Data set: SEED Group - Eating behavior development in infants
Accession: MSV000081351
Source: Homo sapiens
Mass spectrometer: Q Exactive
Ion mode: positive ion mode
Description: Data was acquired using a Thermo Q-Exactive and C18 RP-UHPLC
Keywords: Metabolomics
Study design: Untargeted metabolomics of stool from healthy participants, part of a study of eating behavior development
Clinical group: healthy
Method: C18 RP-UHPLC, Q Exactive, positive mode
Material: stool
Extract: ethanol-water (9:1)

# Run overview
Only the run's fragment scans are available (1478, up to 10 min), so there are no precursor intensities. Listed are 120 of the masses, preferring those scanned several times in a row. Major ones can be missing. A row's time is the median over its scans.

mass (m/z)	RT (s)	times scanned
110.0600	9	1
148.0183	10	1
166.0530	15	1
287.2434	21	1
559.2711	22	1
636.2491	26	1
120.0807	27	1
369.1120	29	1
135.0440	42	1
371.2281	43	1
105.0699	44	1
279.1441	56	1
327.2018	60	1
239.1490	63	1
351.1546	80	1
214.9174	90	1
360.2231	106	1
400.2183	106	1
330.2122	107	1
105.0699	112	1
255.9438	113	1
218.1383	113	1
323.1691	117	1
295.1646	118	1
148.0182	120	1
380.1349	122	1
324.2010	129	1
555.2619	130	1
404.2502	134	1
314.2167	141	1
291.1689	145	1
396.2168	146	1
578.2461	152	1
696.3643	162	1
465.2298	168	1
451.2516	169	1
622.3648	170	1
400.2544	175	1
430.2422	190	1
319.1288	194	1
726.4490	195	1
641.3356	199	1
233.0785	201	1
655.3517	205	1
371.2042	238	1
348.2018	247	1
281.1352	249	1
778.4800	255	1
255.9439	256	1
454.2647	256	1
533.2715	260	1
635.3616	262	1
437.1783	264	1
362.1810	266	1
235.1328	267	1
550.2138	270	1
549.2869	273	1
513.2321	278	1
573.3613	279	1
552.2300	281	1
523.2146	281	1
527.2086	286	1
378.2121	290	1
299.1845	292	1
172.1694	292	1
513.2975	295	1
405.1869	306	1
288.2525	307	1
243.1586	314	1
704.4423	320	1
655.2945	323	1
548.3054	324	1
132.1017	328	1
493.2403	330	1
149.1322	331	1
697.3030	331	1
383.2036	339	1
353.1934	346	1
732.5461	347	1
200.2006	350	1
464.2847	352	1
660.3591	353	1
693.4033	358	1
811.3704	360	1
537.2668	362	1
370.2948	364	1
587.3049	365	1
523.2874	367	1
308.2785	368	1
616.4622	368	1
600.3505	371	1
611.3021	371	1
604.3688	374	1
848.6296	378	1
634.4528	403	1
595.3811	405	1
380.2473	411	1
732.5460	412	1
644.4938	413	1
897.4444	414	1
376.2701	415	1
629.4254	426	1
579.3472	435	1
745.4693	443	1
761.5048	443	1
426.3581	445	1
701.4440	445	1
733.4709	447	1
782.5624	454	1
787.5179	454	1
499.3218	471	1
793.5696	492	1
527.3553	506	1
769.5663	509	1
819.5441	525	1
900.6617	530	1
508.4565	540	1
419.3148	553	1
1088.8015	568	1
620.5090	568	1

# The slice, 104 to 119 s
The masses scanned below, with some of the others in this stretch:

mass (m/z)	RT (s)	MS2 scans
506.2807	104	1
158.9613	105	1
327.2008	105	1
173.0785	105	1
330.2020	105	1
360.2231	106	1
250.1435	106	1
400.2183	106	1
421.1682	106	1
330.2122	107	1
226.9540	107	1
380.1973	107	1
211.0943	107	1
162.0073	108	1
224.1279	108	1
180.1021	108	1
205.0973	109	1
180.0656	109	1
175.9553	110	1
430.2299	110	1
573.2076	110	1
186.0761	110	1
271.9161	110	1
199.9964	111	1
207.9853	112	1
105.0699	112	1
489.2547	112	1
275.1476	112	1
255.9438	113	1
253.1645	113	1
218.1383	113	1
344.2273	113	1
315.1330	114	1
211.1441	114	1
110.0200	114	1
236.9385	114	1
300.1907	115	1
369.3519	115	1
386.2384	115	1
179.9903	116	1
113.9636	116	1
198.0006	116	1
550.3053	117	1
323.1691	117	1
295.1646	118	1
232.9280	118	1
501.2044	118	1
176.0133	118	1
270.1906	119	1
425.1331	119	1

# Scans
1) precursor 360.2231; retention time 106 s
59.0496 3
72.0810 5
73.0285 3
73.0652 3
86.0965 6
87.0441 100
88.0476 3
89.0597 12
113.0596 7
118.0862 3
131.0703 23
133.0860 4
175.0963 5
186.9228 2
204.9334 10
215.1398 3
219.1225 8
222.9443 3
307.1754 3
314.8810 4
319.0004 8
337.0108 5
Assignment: Small ions: 131.0703 C6H11O3+, 113.0596 C6H9O2+, 89.0597 C4H9O2+, 87.0441 C4H7O2+, 86.0965 C5H12N+. No confident formula. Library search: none.

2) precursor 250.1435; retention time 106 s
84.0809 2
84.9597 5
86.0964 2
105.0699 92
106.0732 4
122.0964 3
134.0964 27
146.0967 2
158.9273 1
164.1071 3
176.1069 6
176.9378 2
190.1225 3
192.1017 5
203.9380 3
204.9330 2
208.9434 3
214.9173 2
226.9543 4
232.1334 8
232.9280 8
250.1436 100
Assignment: Best ion formula, uncertain: C14H20NO3+. (p = 0.63).
Peak assignments:
m/z 250.1436 C14H20NO3+ (precursor)
m/z 232.1334 C14H18NO2+
m/z 192.1017 C11H14NO2+
m/z 176.1069 C11H14NO+
m/z 134.0964 C9H12N+
m/z 105.0699 C8H9+

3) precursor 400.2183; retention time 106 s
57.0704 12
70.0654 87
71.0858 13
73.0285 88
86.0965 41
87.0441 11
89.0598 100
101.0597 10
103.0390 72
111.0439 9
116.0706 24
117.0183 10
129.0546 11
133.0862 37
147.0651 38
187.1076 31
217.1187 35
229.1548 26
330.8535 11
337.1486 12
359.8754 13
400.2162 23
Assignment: Best ion formula, uncertain: C16H34NO10+. A better scan would help confirm this. (p = 0.87).
Peak assignments:
m/z 400.2162 C16H34NO10+ (precursor)
m/z 337.1486 C14H25O9+
m/z 147.0651 C6H11O4+
m/z 129.0546 C6H9O3+
m/z 117.0183 C4H5O4+
m/z 111.0439 C6H7O2+
m/z 103.0390 C4H7O3+
m/z 101.0597 C5H9O2+
m/z 89.0598 C4H9O2+
m/z 87.0441 C4H7O2+
m/z 73.0285 C3H5O2+
m/z 71.0858 C5H11+
m/z 57.0704 C4H9+

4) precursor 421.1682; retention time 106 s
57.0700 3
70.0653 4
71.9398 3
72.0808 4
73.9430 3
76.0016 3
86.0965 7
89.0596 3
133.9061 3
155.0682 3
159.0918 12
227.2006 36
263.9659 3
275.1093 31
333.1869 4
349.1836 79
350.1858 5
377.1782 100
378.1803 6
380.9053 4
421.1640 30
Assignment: Likely formula C16H30O11 ([M+Na]+, ion C16H30NaO11+). (p = 0.76).
Chance of each structure for C16H30O11 [M+Na]+:
O=C(O)C(=O)OCCOCCOCCOCCOCCOCCOCCO (in silico) 20%
something else 80%
Peak assignments:
m/z 421.1640 C16H30NaO11+ (precursor)
m/z 377.1782 C15H30NaO9+
m/z 349.1836 C14H30NaO8+
m/z 275.1093 C10H20NaO7+

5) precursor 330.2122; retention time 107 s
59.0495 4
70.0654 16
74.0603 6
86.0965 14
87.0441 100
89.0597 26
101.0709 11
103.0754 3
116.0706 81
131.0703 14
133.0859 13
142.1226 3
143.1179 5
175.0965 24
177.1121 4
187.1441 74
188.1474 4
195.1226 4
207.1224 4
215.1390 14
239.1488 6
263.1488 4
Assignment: Best ion formula, uncertain: C13H32NO8+. Another ion of the same compound would help confirm this. (p = 0.83).
Peak assignments:
m/z 239.1488 C10H23O6+
m/z 195.1226 C8H19O5+
m/z 175.0965 C8H15O4+
m/z 131.0703 C6H11O3+
m/z 116.0706 C5H10NO2+
m/z 89.0597 C4H9O2+
m/z 87.0441 C4H7O2+
m/z 86.0965 C5H12N+
m/z 74.0603 C3H8NO+
m/z 70.0654 C4H8N+
m/z 59.0495 C3H7O+

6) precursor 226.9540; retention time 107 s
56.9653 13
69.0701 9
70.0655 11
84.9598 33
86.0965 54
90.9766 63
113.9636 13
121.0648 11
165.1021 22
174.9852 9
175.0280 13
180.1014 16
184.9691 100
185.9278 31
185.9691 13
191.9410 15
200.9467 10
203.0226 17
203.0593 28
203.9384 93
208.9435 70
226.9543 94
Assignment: Reads as salt cluster ion. (p = 0.80)

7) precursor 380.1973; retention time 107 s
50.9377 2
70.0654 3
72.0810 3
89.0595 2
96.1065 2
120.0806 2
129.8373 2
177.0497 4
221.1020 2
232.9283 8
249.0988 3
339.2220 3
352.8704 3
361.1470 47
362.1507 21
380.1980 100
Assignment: Small ions: 120.0806 C8H10N+, 89.0595 C4H9O2+, 72.0810 C4H10N+, 70.0654 C4H8N+. No confident formula. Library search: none.

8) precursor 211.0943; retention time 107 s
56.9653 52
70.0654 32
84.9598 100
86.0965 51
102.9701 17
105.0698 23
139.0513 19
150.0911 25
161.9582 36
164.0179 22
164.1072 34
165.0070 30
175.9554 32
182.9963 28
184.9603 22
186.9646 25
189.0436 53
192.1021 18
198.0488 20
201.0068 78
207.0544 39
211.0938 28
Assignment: Small ions: 70.0654 C4H8N+. Possible markers: 70.0654 (proline immonium). No confident formula. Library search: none.

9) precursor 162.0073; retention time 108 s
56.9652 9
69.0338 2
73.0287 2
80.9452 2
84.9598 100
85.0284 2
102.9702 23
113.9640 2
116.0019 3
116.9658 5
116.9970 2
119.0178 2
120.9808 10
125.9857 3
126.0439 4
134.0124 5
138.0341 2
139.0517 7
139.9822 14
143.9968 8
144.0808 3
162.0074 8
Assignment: Reads as metal adduct ion. (p = 0.64)

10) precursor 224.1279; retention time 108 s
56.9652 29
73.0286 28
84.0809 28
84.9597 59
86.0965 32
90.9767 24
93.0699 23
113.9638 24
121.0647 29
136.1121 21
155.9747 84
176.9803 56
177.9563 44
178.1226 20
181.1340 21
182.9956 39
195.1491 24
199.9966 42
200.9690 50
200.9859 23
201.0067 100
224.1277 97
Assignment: The ion is C12H18NO3+. A better scan would help confirm this. Much of the strong signal is not assigned to this ion.

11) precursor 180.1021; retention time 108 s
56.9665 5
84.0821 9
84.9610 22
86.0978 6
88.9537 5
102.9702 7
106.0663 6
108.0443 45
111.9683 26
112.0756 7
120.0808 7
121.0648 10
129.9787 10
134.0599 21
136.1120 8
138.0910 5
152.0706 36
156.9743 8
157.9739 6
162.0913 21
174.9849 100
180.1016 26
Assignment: Likely formula C10H13NO2 ([M+H]+, ion C10H14NO2+).

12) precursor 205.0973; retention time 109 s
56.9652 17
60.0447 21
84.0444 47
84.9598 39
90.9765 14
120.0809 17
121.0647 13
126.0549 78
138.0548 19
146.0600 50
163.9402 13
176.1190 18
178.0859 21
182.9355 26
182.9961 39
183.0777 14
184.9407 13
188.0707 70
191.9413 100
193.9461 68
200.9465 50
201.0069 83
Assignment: The ion is C11H13N2O2+. Much of the strong signal is not assigned to this ion.

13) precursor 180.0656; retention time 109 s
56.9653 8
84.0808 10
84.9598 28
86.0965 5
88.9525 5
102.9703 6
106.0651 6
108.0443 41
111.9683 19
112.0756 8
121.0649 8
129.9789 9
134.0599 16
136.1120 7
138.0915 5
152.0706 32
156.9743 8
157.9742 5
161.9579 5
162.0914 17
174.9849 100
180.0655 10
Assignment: Best ion formula, uncertain: C9H10NO3+. Much of the strong signal is not assigned to this ion.

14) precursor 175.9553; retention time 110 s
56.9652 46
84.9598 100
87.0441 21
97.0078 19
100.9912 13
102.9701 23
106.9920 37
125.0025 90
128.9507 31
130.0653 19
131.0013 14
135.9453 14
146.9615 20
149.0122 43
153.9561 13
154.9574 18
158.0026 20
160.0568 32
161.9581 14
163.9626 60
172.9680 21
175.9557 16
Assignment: No confident formula. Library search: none.

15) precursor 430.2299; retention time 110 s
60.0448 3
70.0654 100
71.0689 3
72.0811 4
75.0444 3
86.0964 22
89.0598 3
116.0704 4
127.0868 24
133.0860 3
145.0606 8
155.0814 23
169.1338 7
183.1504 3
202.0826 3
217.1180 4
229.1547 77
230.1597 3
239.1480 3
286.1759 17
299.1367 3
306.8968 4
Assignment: Likely formula C18H31N5O7 ([M+H]+, ion C18H32N5O7+). (p = 0.77).
Peak assignments:
m/z 286.1759 C13H24N3O4+
m/z 229.1547 C11H21N2O3+
m/z 169.1338 C9H17N2O+
m/z 155.0814 C7H11N2O2+
m/z 145.0606 C5H9N2O3+
m/z 127.0868 C6H11N2O+
m/z 116.0704 C5H10NO2+
m/z 86.0964 C5H12N+
m/z 70.0654 C4H8N+

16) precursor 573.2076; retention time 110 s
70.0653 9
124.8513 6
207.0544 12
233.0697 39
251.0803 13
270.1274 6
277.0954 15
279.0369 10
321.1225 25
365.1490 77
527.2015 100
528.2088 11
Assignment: Mass differences fit CH2O2 to 527.2015. Small ions: 70.0653 C4H8N+. No confident formula. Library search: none.

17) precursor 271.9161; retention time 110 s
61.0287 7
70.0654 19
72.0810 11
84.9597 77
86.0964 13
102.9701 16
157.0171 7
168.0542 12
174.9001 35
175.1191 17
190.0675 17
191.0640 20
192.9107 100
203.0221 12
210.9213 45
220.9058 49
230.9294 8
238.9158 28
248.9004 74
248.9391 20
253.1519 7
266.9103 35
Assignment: Reads as inorganic or metal-containing ion. (p = 0.80)

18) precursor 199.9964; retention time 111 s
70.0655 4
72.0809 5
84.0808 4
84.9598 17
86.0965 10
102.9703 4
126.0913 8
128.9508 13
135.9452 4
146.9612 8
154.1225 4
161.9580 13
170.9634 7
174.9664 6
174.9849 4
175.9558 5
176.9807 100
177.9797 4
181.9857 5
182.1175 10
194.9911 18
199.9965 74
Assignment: Reads as inorganic or metal-containing ion. (p = 0.80)

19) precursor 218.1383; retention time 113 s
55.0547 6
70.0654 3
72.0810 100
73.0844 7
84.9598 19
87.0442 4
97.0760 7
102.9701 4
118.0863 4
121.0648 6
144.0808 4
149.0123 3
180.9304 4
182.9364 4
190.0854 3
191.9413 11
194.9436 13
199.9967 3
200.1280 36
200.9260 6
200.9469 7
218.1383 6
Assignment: The ion is C10H20NO4+. (p = 1.00).
Peak assignments:
m/z 218.1383 C10H20NO4+ (precursor)
m/z 200.1280 C10H18NO3+
m/z 121.0648 C8H9O+
m/z 118.0863 C5H12NO2+
m/z 87.0442 C4H7O2+
m/z 72.0810 C4H10N+
m/z 55.0547 C4H7+

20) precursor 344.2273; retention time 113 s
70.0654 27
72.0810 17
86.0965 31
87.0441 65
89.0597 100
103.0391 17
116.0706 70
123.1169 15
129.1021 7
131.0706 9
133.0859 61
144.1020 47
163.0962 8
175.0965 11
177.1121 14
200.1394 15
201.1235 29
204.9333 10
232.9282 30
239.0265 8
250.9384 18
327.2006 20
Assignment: The ion is C14H34NO8+. (p = 1.00).
Peak assignments:
m/z 327.2006 C14H31O8+
m/z 177.1121 C8H17O4+
m/z 175.0965 C8H15O4+
m/z 163.0962 C7H15O4+
m/z 131.0706 C6H11O3+
m/z 123.1169 C9H15+
m/z 103.0391 C4H7O3+
m/z 89.0597 C4H9O2+
m/z 87.0441 C4H7O2+

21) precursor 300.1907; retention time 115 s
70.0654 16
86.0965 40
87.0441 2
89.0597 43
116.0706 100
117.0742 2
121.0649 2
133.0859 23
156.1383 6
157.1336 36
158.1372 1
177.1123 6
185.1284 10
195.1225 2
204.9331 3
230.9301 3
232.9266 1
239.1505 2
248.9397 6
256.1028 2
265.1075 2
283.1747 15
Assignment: Likely formula C14H25N3O4 ([M+H]+, ion C14H26N3O4+). (p = 0.99).
Chance of each structure for C14H25N3O4 [M+H]+:
Ala-Ile-Pro, CCC(C)C(NC(=O)C(C)N)C(=O)N1CCCC1C(=O)O 7%
Leu-Ala-Pro, CC(C)CC(N)C(=O)NC(C)C(=O)N1CCCC1C(=O)O 7%
Ala-Leu-Pro, CC(C)CC(NC(=O)C(C)N)C(=O)N1CCCC1C(=O)O 3%
Ile-Ala-Pro, CCC(C)C(N)C(=O)NC(C)C(=O)N1CCCC1C(=O)O 3%
something else 80%
Peak assignments:
m/z 185.1284 C9H17N2O2+
m/z 157.1336 C8H17N2O+
m/z 156.1383 C9H18NO+
m/z 116.0706 C5H10NO2+
m/z 86.0965 C5H12N+
m/z 70.0654 C4H8N+

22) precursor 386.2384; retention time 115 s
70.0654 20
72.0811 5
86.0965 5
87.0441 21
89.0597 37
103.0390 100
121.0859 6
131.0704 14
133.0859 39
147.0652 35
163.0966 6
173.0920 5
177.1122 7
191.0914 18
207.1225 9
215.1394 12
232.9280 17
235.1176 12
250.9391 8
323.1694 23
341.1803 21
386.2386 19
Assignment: The ion is C16H36NO9+. (p = 0.98).
Peak assignments:
m/z 386.2386 C16H36NO9+ (precursor)
m/z 341.1803 C14H29O9+
m/z 323.1694 C14H27O8+
m/z 207.1225 C9H19O5+
m/z 191.0914 C8H15O5+
m/z 177.1122 C8H17O4+
m/z 163.0966 C7H15O4+
m/z 147.0652 C6H11O4+
m/z 131.0704 C6H11O3+
m/z 121.0859 C5H13O3+
m/z 103.0390 C4H7O3+
m/z 89.0597 C4H9O2+
m/z 87.0441 C4H7O2+

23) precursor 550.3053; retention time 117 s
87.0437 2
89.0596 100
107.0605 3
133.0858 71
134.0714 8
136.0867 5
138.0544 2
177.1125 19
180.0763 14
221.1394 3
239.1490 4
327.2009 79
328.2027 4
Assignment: Likely formula C22H44O14 ([M+NH4]+, ion C22H48NO14+). (p = 0.93).
Chance of each structure for C22H44O14 [M+NH4]+:
OCCOCCOCCOCCOCCOCCOCCOCCOC1OC(CO)C(O)C(O)C1O (in silico) 20%
something else 80%
Peak assignments:
m/z 327.2009 C14H31O8+
m/z 177.1125 C8H17O4+
m/z 89.0596 C4H9O2+

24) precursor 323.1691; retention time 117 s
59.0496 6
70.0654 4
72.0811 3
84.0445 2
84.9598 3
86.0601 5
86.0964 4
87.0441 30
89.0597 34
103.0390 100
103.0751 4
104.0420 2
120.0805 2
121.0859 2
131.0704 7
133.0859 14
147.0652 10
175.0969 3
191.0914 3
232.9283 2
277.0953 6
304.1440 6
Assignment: The ion is C14H27O8+. (p = 1.00).
Chance of each structure for C14H26O8 [M+H]+:
1,4,7,10,13,16,19-heptaoxacyclohenicosan-2-one, O=C1COCCOCCOCCOCCOCCOCCO1 43%
something else 57%
Peak assignments:
m/z 147.0652 C6H11O4+
m/z 131.0704 C6H11O3+
m/z 103.0390 C4H7O3+
m/z 89.0597 C4H9O2+
m/z 87.0441 C4H7O2+
m/z 59.0496 C3H7O+

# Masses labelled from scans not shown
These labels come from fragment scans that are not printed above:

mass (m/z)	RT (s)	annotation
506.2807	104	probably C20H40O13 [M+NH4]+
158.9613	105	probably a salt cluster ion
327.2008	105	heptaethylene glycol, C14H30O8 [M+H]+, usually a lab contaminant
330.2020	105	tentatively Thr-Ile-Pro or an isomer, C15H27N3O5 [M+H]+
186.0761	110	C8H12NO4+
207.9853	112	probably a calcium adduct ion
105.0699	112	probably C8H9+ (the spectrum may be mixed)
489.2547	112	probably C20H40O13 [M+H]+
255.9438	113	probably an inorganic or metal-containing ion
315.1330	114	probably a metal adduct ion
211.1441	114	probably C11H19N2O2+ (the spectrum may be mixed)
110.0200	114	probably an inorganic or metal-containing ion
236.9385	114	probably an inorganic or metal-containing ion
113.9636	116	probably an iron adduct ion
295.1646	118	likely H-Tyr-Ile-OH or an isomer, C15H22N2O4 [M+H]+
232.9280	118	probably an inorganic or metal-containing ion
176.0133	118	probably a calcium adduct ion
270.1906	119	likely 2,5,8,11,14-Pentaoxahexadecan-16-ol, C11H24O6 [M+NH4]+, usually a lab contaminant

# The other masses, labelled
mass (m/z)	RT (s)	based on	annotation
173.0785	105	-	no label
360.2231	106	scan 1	no label
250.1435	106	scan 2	tentatively C14H20NO3+
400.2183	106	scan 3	tentatively C16H34NO10+
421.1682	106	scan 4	probably C16H30O11 [M+Na]+
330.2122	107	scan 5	tentatively C13H32NO8+
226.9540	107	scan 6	probably a salt cluster ion
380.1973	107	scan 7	no label
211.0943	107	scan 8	no label
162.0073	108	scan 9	probably a metal adduct ion
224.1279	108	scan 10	probably C12H18NO3+ (the spectrum may be mixed)
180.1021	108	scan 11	probably C10H13NO2 [M+H]+
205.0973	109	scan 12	probably C11H13N2O2+ (the spectrum may be mixed)
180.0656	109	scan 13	tentatively C9H10NO3+ (the spectrum may be mixed)
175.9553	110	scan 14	no label
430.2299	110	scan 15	probably C18H31N5O7 [M+H]+
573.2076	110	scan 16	no label
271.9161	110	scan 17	probably an inorganic or metal-containing ion
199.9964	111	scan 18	probably an inorganic or metal-containing ion
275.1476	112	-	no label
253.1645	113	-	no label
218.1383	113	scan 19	C10H20NO4+
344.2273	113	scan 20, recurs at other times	C14H34NO8+ (perhaps background, or a peak's tail)
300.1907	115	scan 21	probably C14H25N3O4 [M+H]+
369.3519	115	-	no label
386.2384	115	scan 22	C16H36NO9+
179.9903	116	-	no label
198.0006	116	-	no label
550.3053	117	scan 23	probably C22H44O14 [M+NH4]+
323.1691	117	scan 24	C14H27O8+
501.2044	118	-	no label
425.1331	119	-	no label